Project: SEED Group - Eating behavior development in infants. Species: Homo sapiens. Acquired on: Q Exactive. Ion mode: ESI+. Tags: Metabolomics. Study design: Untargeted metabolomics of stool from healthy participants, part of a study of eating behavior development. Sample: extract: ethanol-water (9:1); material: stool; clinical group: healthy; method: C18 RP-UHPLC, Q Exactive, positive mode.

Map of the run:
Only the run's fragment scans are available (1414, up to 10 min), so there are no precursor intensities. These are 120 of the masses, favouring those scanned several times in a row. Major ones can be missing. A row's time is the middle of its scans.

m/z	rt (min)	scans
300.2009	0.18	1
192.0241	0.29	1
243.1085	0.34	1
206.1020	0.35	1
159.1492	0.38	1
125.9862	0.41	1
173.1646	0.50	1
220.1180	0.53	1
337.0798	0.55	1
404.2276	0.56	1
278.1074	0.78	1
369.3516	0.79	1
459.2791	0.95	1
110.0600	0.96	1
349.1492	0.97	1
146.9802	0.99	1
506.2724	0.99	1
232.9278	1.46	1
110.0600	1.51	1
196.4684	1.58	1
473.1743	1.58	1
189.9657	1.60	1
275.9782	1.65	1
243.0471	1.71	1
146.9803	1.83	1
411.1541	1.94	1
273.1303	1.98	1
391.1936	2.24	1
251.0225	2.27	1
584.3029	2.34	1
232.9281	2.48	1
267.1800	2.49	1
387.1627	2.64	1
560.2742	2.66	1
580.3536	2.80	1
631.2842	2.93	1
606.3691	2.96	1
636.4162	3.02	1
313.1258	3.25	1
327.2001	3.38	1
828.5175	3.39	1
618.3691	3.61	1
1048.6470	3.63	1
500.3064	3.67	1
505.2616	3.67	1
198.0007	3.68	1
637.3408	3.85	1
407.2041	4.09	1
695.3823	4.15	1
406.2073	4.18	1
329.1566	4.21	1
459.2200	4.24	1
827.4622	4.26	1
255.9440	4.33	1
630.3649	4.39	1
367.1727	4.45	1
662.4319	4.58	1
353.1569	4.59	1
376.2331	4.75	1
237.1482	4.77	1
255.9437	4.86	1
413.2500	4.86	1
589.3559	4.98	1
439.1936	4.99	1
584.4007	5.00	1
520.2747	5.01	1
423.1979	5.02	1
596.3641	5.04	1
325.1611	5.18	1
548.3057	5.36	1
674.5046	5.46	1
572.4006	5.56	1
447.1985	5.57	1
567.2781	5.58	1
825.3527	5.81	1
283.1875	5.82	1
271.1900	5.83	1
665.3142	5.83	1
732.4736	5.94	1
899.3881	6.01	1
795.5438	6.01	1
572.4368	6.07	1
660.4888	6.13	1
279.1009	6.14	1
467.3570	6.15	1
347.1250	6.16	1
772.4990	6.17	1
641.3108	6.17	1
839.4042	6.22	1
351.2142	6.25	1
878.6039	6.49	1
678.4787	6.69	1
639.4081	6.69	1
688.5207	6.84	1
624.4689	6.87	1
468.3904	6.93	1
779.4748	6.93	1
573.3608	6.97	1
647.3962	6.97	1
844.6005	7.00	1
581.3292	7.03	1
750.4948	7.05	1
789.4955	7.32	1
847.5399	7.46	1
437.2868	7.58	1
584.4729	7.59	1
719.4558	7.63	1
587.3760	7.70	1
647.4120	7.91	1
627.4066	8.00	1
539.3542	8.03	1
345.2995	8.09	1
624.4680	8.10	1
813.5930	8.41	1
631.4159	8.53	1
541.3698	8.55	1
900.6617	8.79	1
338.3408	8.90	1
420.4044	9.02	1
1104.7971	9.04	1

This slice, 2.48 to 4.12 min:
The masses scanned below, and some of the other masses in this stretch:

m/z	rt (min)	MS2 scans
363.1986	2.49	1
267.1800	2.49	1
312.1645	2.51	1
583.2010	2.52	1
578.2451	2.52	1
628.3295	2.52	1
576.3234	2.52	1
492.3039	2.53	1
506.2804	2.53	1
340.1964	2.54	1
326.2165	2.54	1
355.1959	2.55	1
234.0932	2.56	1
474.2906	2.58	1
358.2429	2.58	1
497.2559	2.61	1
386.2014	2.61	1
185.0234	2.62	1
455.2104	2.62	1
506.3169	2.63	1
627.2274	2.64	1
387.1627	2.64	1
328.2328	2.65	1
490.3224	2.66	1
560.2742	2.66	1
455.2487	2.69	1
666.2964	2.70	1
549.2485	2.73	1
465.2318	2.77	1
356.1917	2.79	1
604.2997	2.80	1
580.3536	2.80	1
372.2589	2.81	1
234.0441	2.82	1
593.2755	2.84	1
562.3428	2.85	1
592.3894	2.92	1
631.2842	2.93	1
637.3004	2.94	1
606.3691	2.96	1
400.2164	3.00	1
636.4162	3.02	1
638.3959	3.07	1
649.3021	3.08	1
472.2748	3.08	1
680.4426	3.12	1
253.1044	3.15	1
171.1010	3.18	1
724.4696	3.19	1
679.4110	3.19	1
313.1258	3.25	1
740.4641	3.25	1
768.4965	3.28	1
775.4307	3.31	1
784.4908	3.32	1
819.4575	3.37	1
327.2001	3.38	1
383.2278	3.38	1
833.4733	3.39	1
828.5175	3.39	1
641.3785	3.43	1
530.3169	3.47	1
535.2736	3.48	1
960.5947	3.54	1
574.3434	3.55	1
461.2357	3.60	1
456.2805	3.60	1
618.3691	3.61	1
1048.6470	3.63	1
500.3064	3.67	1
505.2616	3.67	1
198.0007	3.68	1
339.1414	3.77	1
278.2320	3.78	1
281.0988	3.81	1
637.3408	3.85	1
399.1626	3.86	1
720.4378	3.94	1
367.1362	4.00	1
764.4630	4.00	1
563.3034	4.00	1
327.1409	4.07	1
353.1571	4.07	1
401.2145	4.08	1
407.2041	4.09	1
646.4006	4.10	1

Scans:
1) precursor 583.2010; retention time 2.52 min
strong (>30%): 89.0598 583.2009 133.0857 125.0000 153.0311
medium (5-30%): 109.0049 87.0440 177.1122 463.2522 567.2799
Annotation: Tentative composition C23H36KN4O11+. Another ion of the same compound would help confirm this. (p = 0.52).
Peaks:
m/z 87.0440 C4H7O2+
m/z 89.0598 C4H9O2+
m/z 109.0049 C4H6KO+
m/z 125.0000 C4H6KO2+
m/z 153.0311 C6H10KO2+
m/z 177.1122 C8H17O4+
m/z 583.2009 C23H36KN4O11+ (precursor)

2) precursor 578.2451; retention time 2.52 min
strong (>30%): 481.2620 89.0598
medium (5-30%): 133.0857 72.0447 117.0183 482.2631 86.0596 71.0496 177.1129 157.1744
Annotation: Tentative composition C20H45NNaO14S+. Another ion of the same compound would help confirm this. (p = 0.89).
Peaks:
m/z 71.0496 C4H7O+
m/z 72.0447 C3H6NO+
m/z 86.0596 C4H8NO+
m/z 89.0598 C4H9O2+
m/z 117.0183 C4H5O4+
m/z 177.1129 C8H17O4+
m/z 481.2620 C20H42NaO11+ (H3NO3S lost)

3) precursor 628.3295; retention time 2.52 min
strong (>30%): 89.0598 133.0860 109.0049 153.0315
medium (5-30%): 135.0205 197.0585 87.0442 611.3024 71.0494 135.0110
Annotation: Ion C27H46N7O10+, likely [M+H]+ of C27H45N7O10; structure open. A better scan would help confirm this. (p = 0.86).
Peaks:
m/z 71.0494 C4H7O+
m/z 87.0442 C4H7O2+
m/z 89.0598 C4H9O2+
m/z 197.0585 C11H7N3O+•
m/z 611.3024 C27H43N6O10+ (NH3 lost)

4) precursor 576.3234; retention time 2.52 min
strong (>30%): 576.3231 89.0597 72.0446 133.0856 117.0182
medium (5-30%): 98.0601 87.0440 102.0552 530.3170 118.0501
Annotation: Neutral losses: CH2O2 to 530.3170. By mass alone: 118.0501 C4H8NO3+, 117.0182 C4H5O4+, 102.0552 C4H8NO2+, 98.0601 C5H8NO+, 89.0597 C4H9O2+, 87.0440 C4H7O2+, 72.0446 C3H6NO+. Possible markers: 89.0597 (polyethylene glycol unit). No confident formula. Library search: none.

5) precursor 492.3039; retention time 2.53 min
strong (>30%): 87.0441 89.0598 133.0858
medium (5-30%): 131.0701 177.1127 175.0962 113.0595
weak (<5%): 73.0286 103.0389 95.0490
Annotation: By mass alone: 131.0701 C6H11O3+, 113.0595 C6H9O2+, 89.0598 C4H9O2+, 87.0441 C4H7O2+. Possible markers: 89.0598 (polyethylene glycol unit). Ranked ion formulas (unconfirmed): C24H43N3NaO6+, score 0.13. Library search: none.

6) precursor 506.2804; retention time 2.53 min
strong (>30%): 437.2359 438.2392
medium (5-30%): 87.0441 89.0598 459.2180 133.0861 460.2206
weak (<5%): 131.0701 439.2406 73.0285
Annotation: By mass alone: 89.0598 C4H9O2+, 87.0441 C4H7O2+. Possible markers: 89.0598 (polyethylene glycol unit). No confident formula. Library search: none.

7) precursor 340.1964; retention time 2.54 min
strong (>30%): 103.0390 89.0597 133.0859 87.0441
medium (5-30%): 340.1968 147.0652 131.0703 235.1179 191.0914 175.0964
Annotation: Tentatively 1,4,7,10,13,16,19-heptaoxacyclohenicosan-2-one, O=C1COCCOCCOCCOCCOCCOCCO1 (C14H26O8, [M+NH4]+). (p = 0.64).
Peaks:
m/z 87.0441 C4H7O2+
m/z 89.0597 C4H9O2+
m/z 103.0390 C4H7O3+
m/z 131.0703 C6H11O3+
m/z 147.0652 C6H11O4+
m/z 175.0964 C8H15O4+
m/z 191.0914 C8H15O5+
m/z 235.1179 C10H19O6+
m/z 340.1968 C14H30NO8+ (precursor)
Chance of each structure for C14H26O8 [M+NH4]+:
1,4,7,10,13,16,19-heptaoxacyclohenicosan-2-one, O=C1COCCOCCOCCOCCOCCOCCO1 64%
none of these 36%

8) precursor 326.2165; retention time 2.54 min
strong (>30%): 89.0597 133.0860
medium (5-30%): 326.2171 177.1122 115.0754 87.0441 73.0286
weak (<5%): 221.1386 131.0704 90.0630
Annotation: Ion C14H32NO7+, likely [M+NH4]+ of C14H28O7; structure open. (p = 0.93).
Peaks:
m/z 73.0286 C3H5O2+
m/z 87.0441 C4H7O2+
m/z 89.0597 C4H9O2+
m/z 115.0754 C6H11O2+
m/z 177.1122 C8H17O4+
m/z 326.2171 C14H32NO7+ (precursor)
Chance of each structure:
21-Crown-7, C1COCCOCCOCCOCCOCCOCCO1 as [M+NH4]+ 45%
C=COCCOCCOCCOCCOCCOCCO as [M+NH4]+ 12%
2-methyl-1,3,6,9,12,15,18-heptaoxacycloicosane, CC1OCCOCCOCCOCCOCCOCCO1 as [M+NH4]+ 7%
NCCOCCOCCOCCOCCOCCOCCO as [M+H]+ 3%
none of these 33%

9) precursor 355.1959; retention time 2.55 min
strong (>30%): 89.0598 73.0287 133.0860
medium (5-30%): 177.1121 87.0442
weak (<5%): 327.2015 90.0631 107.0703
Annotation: Ion C15H31O9+, likely [M+H]+ of C15H30O9; structure open. (p = 0.98). Class: Carboxylic acids and derivatives.
Peaks:
m/z 73.0287 C3H5O2+
m/z 87.0442 C4H7O2+
m/z 89.0598 C4H9O2+
m/z 177.1121 C8H17O4+
Chance of each structure for C15H30O9 [M+H]+:
O=COCCOCCOCCOCCOCCOCCOCCO (in silico) 22%
none of these 78%

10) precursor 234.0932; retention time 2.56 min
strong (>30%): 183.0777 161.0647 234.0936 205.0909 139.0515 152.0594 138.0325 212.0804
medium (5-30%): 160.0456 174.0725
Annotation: Neutral losses: C2H4O2 to 174.0725. No confident formula. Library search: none.

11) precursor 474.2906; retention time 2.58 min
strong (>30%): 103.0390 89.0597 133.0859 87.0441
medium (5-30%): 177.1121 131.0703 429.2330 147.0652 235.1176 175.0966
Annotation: Ion C20H44NO11+, likely [M+NH4]+ of C20H40O11; structure open. (p = 0.98).
Peaks:
m/z 87.0441 C4H7O2+
m/z 89.0597 C4H9O2+
m/z 103.0390 C4H7O3+
m/z 131.0703 C6H11O3+
m/z 147.0652 C6H11O4+
m/z 175.0966 C8H15O4+
m/z 177.1121 C8H17O4+
m/z 235.1176 C10H19O6+
m/z 429.2330 C18H37O11+ (C2H7N lost)
Chance of each structure for C20H40O11 [M+NH4]+:
CCOC(=O)COCCOCCOCCOCCOCCOCCOCCOCCO (in silico) 19%
none of these 81%

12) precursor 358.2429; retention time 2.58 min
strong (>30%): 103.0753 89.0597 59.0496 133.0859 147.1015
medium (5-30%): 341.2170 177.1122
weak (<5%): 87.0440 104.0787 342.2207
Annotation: [M+NH4]+ of C15H32O8, probably COCCOCCOCCOCCOCCOCCOCCO. (p = 0.75).
Peaks:
m/z 59.0496 C3H7O+
m/z 87.0440 C4H7O2+
m/z 89.0597 C4H9O2+
m/z 103.0753 C5H11O2+ from *CCOCCOC
m/z 147.1015 C7H15O3+ from *CCOCCOCCOC
m/z 177.1122 C8H17O4+
m/z 341.2170 C15H33O8+ (NH3 lost)
Chance of each structure for C15H32O8 [M+NH4]+:
COCCOCCOCCOCCOCCOCCOCCO 75%
none of these 25%

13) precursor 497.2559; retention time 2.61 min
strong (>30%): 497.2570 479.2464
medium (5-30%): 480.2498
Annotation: [M+Na]+ of C20H42O12; a weak lead is OCCOCCOCCOCCOCCOOCCOCCOCCOCCOCCO or something close to it. (p = 0.52). Class: Organooxygen compounds. Another ion of the same compound would help confirm this.
Peaks:
m/z 479.2464 C20H40NaO11+ (H2O lost)
m/z 497.2570 C20H42NaO12+ (precursor)

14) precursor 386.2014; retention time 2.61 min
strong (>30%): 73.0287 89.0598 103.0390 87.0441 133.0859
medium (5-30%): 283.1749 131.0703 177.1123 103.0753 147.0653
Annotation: Ion C15H32NO10+, likely [M+NH4]+ of C15H28O10; structure open. (p = 0.94).
Peaks:
m/z 73.0287 C3H5O2+
m/z 87.0441 C4H7O2+
m/z 89.0598 C4H9O2+
m/z 103.0390 C4H7O3+
m/z 103.0753 C5H11O2+
m/z 131.0703 C6H11O3+
m/z 147.0653 C6H11O4+
m/z 177.1123 C8H17O4+
m/z 283.1749 C12H27O7+

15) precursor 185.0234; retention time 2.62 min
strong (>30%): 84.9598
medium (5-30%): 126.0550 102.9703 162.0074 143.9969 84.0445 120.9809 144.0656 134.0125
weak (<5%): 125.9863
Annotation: Reads as calcium adduct ion (CaC5H9N2O3+). (p = 0.68)

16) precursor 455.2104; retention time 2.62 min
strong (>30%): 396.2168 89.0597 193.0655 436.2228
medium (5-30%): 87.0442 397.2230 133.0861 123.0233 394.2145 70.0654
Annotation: By mass alone: 89.0597 C4H9O2+, 87.0442 C4H7O2+, 70.0654 C4H8N+. Possible markers: 89.0597 (polyethylene glycol unit). No confident formula. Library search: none.

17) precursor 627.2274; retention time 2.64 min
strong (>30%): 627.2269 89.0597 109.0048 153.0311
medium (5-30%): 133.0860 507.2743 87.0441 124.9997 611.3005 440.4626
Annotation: By mass alone: 89.0597 C4H9O2+, 87.0441 C4H7O2+. Possible markers: 89.0597 (polyethylene glycol unit). No confident formula. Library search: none.

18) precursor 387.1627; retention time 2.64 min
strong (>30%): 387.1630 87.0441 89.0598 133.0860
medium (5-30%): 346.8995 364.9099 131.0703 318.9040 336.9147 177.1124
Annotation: By mass alone: 131.0703 C6H11O3+, 89.0598 C4H9O2+, 87.0441 C4H7O2+. Possible markers: 89.0598 (polyethylene glycol unit). Ranked ion formulas (unconfirmed): C16H28NaO9+, score 0.16. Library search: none.

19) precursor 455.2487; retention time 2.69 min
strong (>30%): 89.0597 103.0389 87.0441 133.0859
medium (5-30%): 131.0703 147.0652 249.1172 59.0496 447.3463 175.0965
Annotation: The ion is C20H39O11+. (p = 0.99).
Peaks:
m/z 59.0496 C3H7O+
m/z 87.0441 C4H7O2+
m/z 89.0597 C4H9O2+
m/z 103.0389 C4H7O3+
m/z 131.0703 C6H11O3+
m/z 147.0652 C6H11O4+
m/z 175.0965 C8H15O4+
Chance of each structure for C20H38O11 [M+H]+:
O=C1COCCOCCOCCOCCOCCOCCOCCOCCOCCO1 (in silico) 13%
COC(=O)CCOCCOCCOCCOCCOCCOCCOCCC(=O)OC 9%
none of these 78%

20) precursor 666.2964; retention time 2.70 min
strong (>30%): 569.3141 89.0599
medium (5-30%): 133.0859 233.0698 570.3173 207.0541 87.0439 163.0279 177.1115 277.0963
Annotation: Tentative composition C24H53NNaO16S+. Another ion of the same compound would help confirm this. (p = 0.56).
Peaks:
m/z 87.0439 C4H7O2+
m/z 89.0599 C4H9O2+
m/z 177.1115 C8H17O4+
m/z 569.3141 C24H50NaO13+ (H3NO3S lost)

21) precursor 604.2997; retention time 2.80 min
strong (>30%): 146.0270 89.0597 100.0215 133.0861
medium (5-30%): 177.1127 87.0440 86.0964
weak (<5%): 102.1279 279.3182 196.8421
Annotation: By mass alone: 89.0597 C4H9O2+, 87.0440 C4H7O2+, 86.0964 C5H12N+. Possible markers: 89.0597 (polyethylene glycol unit). No confident formula. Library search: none.

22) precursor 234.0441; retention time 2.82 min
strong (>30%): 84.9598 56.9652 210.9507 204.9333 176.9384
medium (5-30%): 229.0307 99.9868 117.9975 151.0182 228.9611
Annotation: Reads as calcium adduct ion (CaC10H12NO3+). A better scan would help confirm this. (p = 0.83)

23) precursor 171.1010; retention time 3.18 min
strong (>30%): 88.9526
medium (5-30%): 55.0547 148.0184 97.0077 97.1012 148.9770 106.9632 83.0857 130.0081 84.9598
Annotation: Tentative composition C9H15O3+. Some main peaks are unassigned, so the spectrum may be mixed.

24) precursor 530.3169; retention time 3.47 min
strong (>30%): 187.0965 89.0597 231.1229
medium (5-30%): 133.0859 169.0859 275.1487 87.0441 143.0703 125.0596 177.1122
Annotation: Ion C23H48NO12+, likely [M+NH4]+ of C23H44O12; structure open. (p = 0.96).
Peaks:
m/z 87.0441 C4H7O2+
m/z 89.0597 C4H9O2+
m/z 125.0596 C7H9O2+
m/z 143.0703 C7H11O3+
m/z 169.0859 C9H13O3+
m/z 177.1122 C8H17O4+
m/z 187.0965 C9H15O4+
m/z 231.1229 C11H19O5+
m/z 275.1487 C13H23O6+
Chance of each structure for C23H44O12 [M+NH4]+:
O=C(O)CCCCCC(=O)OCCOCCOCCOCCOCCOCCOCCOCCO (in silico) 16%
none of these 84%

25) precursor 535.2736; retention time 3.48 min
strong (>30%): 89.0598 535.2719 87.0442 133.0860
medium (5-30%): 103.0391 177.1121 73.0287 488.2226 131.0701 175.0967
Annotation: Elutes with scan 24, and together they fit one molecule, C23H44O12, as [M+NH4]+ there and [M+Na]+ here. That would make the ion C23H44NaO12+.
Peaks:
m/z 73.0287 C3H5O2+
m/z 87.0442 C4H7O2+
m/z 89.0598 C4H9O2+
m/z 103.0391 C4H7O3+
m/z 131.0701 C6H11O3+
m/z 175.0967 C8H15O4+
m/z 177.1121 C8H17O4+
m/z 535.2719 C23H44NaO12+ (precursor)

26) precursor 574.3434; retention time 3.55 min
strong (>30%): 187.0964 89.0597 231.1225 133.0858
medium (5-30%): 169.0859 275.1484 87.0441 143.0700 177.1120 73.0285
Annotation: Ion C25H52NO13+, likely [M+NH4]+ of C25H48O13; structure open. (p = 0.95).
Peaks:
m/z 73.0285 C3H5O2+
m/z 87.0441 C4H7O2+
m/z 89.0597 C4H9O2+
m/z 143.0700 C7H11O3+
m/z 169.0859 C9H13O3+
m/z 177.1120 C8H17O4+
m/z 187.0964 C9H15O4+
m/z 231.1225 C11H19O5+
m/z 275.1484 C13H23O6+
Chance of each structure for C25H48O13 [M+NH4]+:
O=C(O)CCCCCC(=O)OCCOCCOCCOCCOCCOCCOCCOCCOCCO (in silico) 19%
none of these 81%

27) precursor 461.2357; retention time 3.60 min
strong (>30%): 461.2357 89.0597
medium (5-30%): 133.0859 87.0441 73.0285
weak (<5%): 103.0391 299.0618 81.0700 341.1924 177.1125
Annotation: Ion C20H38NaO10+, likely [M+Na]+ of C20H38O10; structure open. Another ion of the same compound would help confirm this. (p = 0.92).
Peaks:
m/z 73.0285 C3H5O2+
m/z 81.0700 C6H9+
m/z 87.0441 C4H7O2+
m/z 89.0597 C4H9O2+
m/z 103.0391 C4H7O3+
m/z 177.1125 C8H17O4+
m/z 341.1924 C16H30NaO6+
m/z 461.2357 C20H38NaO10+ (precursor)

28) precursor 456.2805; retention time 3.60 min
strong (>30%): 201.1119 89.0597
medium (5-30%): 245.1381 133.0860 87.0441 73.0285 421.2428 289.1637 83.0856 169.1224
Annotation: Elutes with scan 27, and the two masses fit one molecule, C20H38O10, as [M+Na]+ there and [M+NH4]+ here. That would make the ion C20H42NO10+.
Peaks:
m/z 73.0285 C3H5O2+
m/z 83.0856 C6H11+
m/z 87.0441 C4H7O2+
m/z 89.0597 C4H9O2+
m/z 169.1224 C10H17O2+
m/z 201.1119 C10H17O4+
m/z 245.1381 C12H21O5+
m/z 421.2428 C20H37O9+ (H2O + NH3 lost)
Chance of each structure for C20H38O10 [M+NH4]+:
O=C(O)CCCCCCC(=O)OCCOCCOCCOCCOCCOCCO (in silico) 18%
none of these 82%

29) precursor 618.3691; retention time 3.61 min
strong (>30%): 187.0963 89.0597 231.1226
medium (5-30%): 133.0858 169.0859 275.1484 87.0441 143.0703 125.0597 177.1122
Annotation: Ion C27H56NO14+, likely [M+NH4]+ of C27H52O14; structure open. (p = 0.95).
Peaks:
m/z 87.0441 C4H7O2+
m/z 89.0597 C4H9O2+
m/z 125.0597 C7H9O2+
m/z 143.0703 C7H11O3+
m/z 169.0859 C9H13O3+
m/z 177.1122 C8H17O4+
m/z 187.0963 C9H15O4+
m/z 231.1226 C11H19O5+
m/z 275.1484 C13H23O6+
Chance of each structure for C27H52O14 [M+NH4]+:
O=C(O)CCCCCC(=O)OCCOCCOCCOCCOCCOCCOCCOCCOCCOCCO (in silico) 16%
none of these 84%

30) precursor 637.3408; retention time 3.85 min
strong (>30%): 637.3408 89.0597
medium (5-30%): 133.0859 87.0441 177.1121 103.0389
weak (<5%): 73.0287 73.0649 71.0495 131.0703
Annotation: Ion C28H54NaO14+, likely [M+Na]+ of C28H54O14; structure open. Another ion of the same compound would help confirm this. (p = 0.92).
Peaks:
m/z 71.0495 C4H7O+
m/z 73.0287 C3H5O2+
m/z 73.0649 C4H9O+
m/z 87.0441 C4H7O2+
m/z 89.0597 C4H9O2+
m/z 103.0389 C4H7O3+
m/z 131.0703 C6H11O3+
m/z 177.1121 C8H17O4+
m/z 637.3408 C28H54NaO14+ (precursor)

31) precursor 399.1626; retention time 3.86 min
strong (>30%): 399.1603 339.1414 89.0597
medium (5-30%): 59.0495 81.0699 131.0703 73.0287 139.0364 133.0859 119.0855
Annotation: Ion C17H28NaO9+, likely [M+Na]+ of C17H28O9; structure open. (p = 0.93).
Peaks:
m/z 59.0495 C3H7O+
m/z 73.0287 C3H5O2+
m/z 81.0699 C6H9+
m/z 89.0597 C4H9O2+
m/z 119.0855 C9H11+
m/z 131.0703 C6H11O3+
m/z 139.0364 C5H8NaO3+
m/z 339.1414 C15H24NaO7+ (C2H4O2 lost)
m/z 399.1603 C17H28NaO9+ (precursor)

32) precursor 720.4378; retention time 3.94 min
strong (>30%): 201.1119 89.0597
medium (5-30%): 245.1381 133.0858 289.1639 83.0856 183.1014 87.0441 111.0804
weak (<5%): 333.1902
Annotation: Ion C32H66NO16+, likely [M+NH4]+ of C32H62O16; structure open. (p = 0.90).
Peaks:
m/z 83.0856 C6H11+
m/z 87.0441 C4H7O2+
m/z 89.0597 C4H9O2+
m/z 111.0804 C7H11O+
m/z 183.1014 C10H15O3+
m/z 201.1119 C10H17O4+
m/z 245.1381 C12H21O5+
m/z 289.1639 C14H25O6+
m/z 333.1902 C16H29O7+
Chance of each structure for C32H62O16 [M+NH4]+:
O=C(CCCCCCC(=O)OCCOCCOCCOCCOCCOCCO)OCCOCCOCCOCCOCCOCCO (in silico) 8%
O=C(O)CCCCCCC(=O)OCCOCCOCCOCCOCCOCCOCCOCCOCCOCCOCCOCCO (in silico) 8%
none of these 84%

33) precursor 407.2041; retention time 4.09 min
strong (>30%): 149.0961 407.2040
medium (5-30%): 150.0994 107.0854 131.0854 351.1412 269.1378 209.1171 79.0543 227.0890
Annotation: Ion C20H32NaO7+, likely [M+Na]+ of C20H32O7; structure open. (p = 0.76).
Peaks:
m/z 79.0543 C6H7+
m/z 107.0854 C8H11+
m/z 131.0854 C10H11+
m/z 149.0961 C10H13O+
m/z 209.1171 C12H17O3+
m/z 227.0890 C9H16NaO5+
m/z 269.1378 C14H21O5+
m/z 351.1412 C16H24NaO7+ (C4H8 lost)
m/z 407.2040 C20H32NaO7+ (precursor)

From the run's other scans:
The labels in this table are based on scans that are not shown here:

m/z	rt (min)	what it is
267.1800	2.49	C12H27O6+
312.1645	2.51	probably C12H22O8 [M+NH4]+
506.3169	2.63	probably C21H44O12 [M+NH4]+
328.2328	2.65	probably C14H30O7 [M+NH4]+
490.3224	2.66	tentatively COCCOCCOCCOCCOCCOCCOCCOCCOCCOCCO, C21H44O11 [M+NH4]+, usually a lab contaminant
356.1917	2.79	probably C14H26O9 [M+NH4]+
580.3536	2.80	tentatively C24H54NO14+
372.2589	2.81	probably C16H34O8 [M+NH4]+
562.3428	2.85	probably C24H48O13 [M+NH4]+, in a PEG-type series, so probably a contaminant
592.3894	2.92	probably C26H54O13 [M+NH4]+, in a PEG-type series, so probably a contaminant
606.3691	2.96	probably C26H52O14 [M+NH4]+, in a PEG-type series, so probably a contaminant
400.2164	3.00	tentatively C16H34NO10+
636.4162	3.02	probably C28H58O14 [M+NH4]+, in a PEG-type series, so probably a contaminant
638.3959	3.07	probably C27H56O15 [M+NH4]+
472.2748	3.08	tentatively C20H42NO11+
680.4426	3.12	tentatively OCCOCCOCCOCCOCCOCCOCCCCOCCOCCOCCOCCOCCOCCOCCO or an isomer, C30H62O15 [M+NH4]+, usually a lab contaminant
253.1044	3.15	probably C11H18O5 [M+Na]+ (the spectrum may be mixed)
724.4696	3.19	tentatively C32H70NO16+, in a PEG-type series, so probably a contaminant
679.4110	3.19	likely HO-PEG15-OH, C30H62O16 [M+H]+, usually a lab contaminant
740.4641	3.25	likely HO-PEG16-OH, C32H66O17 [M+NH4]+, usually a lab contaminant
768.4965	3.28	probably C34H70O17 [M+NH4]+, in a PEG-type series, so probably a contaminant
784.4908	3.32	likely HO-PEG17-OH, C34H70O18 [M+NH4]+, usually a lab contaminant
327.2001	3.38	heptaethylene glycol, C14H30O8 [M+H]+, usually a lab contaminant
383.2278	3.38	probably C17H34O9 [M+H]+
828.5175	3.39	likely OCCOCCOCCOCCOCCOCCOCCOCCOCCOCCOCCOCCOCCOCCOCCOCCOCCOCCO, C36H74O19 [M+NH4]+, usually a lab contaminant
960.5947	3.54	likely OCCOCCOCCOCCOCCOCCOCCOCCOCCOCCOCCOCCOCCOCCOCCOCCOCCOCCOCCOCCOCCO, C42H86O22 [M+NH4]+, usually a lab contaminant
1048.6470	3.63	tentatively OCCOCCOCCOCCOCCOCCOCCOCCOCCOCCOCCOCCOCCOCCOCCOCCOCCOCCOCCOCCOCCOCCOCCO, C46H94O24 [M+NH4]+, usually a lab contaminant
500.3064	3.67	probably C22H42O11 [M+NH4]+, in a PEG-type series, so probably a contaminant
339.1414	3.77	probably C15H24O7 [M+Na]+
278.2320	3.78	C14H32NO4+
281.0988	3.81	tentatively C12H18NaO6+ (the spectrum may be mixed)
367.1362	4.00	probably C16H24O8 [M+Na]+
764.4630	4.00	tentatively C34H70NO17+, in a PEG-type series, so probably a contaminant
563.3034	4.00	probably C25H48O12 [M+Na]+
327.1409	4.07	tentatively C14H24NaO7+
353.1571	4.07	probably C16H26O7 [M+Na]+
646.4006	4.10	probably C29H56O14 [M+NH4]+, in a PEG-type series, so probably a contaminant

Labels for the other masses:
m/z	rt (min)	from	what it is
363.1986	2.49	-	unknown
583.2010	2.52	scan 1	tentatively C23H36KN4O11+
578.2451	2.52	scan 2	tentatively C20H45NNaO14S+
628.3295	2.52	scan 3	probably C27H45N7O10 [M+H]+
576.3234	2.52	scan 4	unknown
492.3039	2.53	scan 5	unknown
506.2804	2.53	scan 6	unknown
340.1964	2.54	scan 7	tentatively 1,4,7,10,13,16,19-heptaoxacyclohenicosan-2-one, C14H26O8 [M+NH4]+, usually a lab contaminant
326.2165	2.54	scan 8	probably C14H28O7 [M+NH4]+
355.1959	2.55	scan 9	probably C15H30O9 [M+H]+
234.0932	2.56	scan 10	unknown
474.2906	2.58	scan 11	probably C20H40O11 [M+NH4]+
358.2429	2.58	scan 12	likely COCCOCCOCCOCCOCCOCCOCCO, C15H32O8 [M+NH4]+, usually a lab contaminant
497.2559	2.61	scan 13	tentatively OCCOCCOCCOCCOCCOOCCOCCOCCOCCOCCO or an isomer, C20H42O12 [M+Na]+, usually a lab contaminant
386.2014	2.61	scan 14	probably C15H28O10 [M+NH4]+
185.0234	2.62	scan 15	probably a calcium adduct ion
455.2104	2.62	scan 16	unknown
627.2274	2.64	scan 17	unknown
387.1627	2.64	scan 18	unknown
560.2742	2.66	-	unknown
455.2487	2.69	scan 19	C20H39O11+
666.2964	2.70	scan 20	tentatively C24H53NNaO16S+
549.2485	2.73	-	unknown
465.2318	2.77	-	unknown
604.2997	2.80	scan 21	unknown
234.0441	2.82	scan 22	probably a calcium adduct ion
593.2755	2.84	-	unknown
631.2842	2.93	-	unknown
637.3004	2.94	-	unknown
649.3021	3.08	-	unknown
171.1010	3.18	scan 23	tentatively C9H15O3+ (the spectrum may be mixed)
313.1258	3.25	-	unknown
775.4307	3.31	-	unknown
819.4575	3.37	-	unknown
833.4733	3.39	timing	probably [M+Na]+ of the molecule that gives 828.5175 (C36H74O19), usually a lab contaminant
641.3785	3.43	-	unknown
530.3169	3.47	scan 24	probably C23H44O12 [M+NH4]+
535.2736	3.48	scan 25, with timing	probably [M+Na]+ of the molecule that gives 530.3169 (C23H44O12)
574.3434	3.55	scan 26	probably C25H48O13 [M+NH4]+
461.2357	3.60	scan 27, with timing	probably [M+Na]+ of the molecule that gives 456.2805 (C20H38O10), in a PEG-type series, so probably a contaminant
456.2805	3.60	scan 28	probably C20H38O10 [M+NH4]+, in a PEG-type series, so probably a contaminant
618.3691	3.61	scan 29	probably C27H52O14 [M+NH4]+
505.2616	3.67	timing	probably [M+Na]+ of the molecule that gives 500.3064 (C22H42O11), in a PEG-type series, so probably a contaminant
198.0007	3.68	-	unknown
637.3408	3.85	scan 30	probably C28H54O14 [M+Na]+
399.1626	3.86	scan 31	probably C17H28O9 [M+Na]+
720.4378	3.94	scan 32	probably C32H62O16 [M+NH4]+, in a PEG-type series, so probably a contaminant
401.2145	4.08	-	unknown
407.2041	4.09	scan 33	probably C20H32O7 [M+Na]+

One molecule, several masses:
- At 3.39 min, 2 masses probably come from one molecule, likely OCCOCCOCCOCCOCCOCCOCCOCCOCCOCCOCCOCCOCCOCCOCCOCCOCCOCCO (C36H74O19), usually a lab contaminant: 828.5175 [M+NH4]+ and 833.4733 [M+Na]+.
- At 3.47 min, 2 masses probably come from one molecule, C23H44O12: 530.3169 [M+NH4]+ and 535.2736 [M+Na]+.
- At 3.60 min, 2 masses probably come from one molecule, C20H38O10, in a PEG-type series, so probably a contaminant: 456.2805 [M+NH4]+ and 461.2357 [M+Na]+.
- At 3.67 min, 2 masses probably come from one molecule, C22H42O11, in a PEG-type series, so probably a contaminant: 500.3064 [M+NH4]+ and 505.2616 [M+Na]+.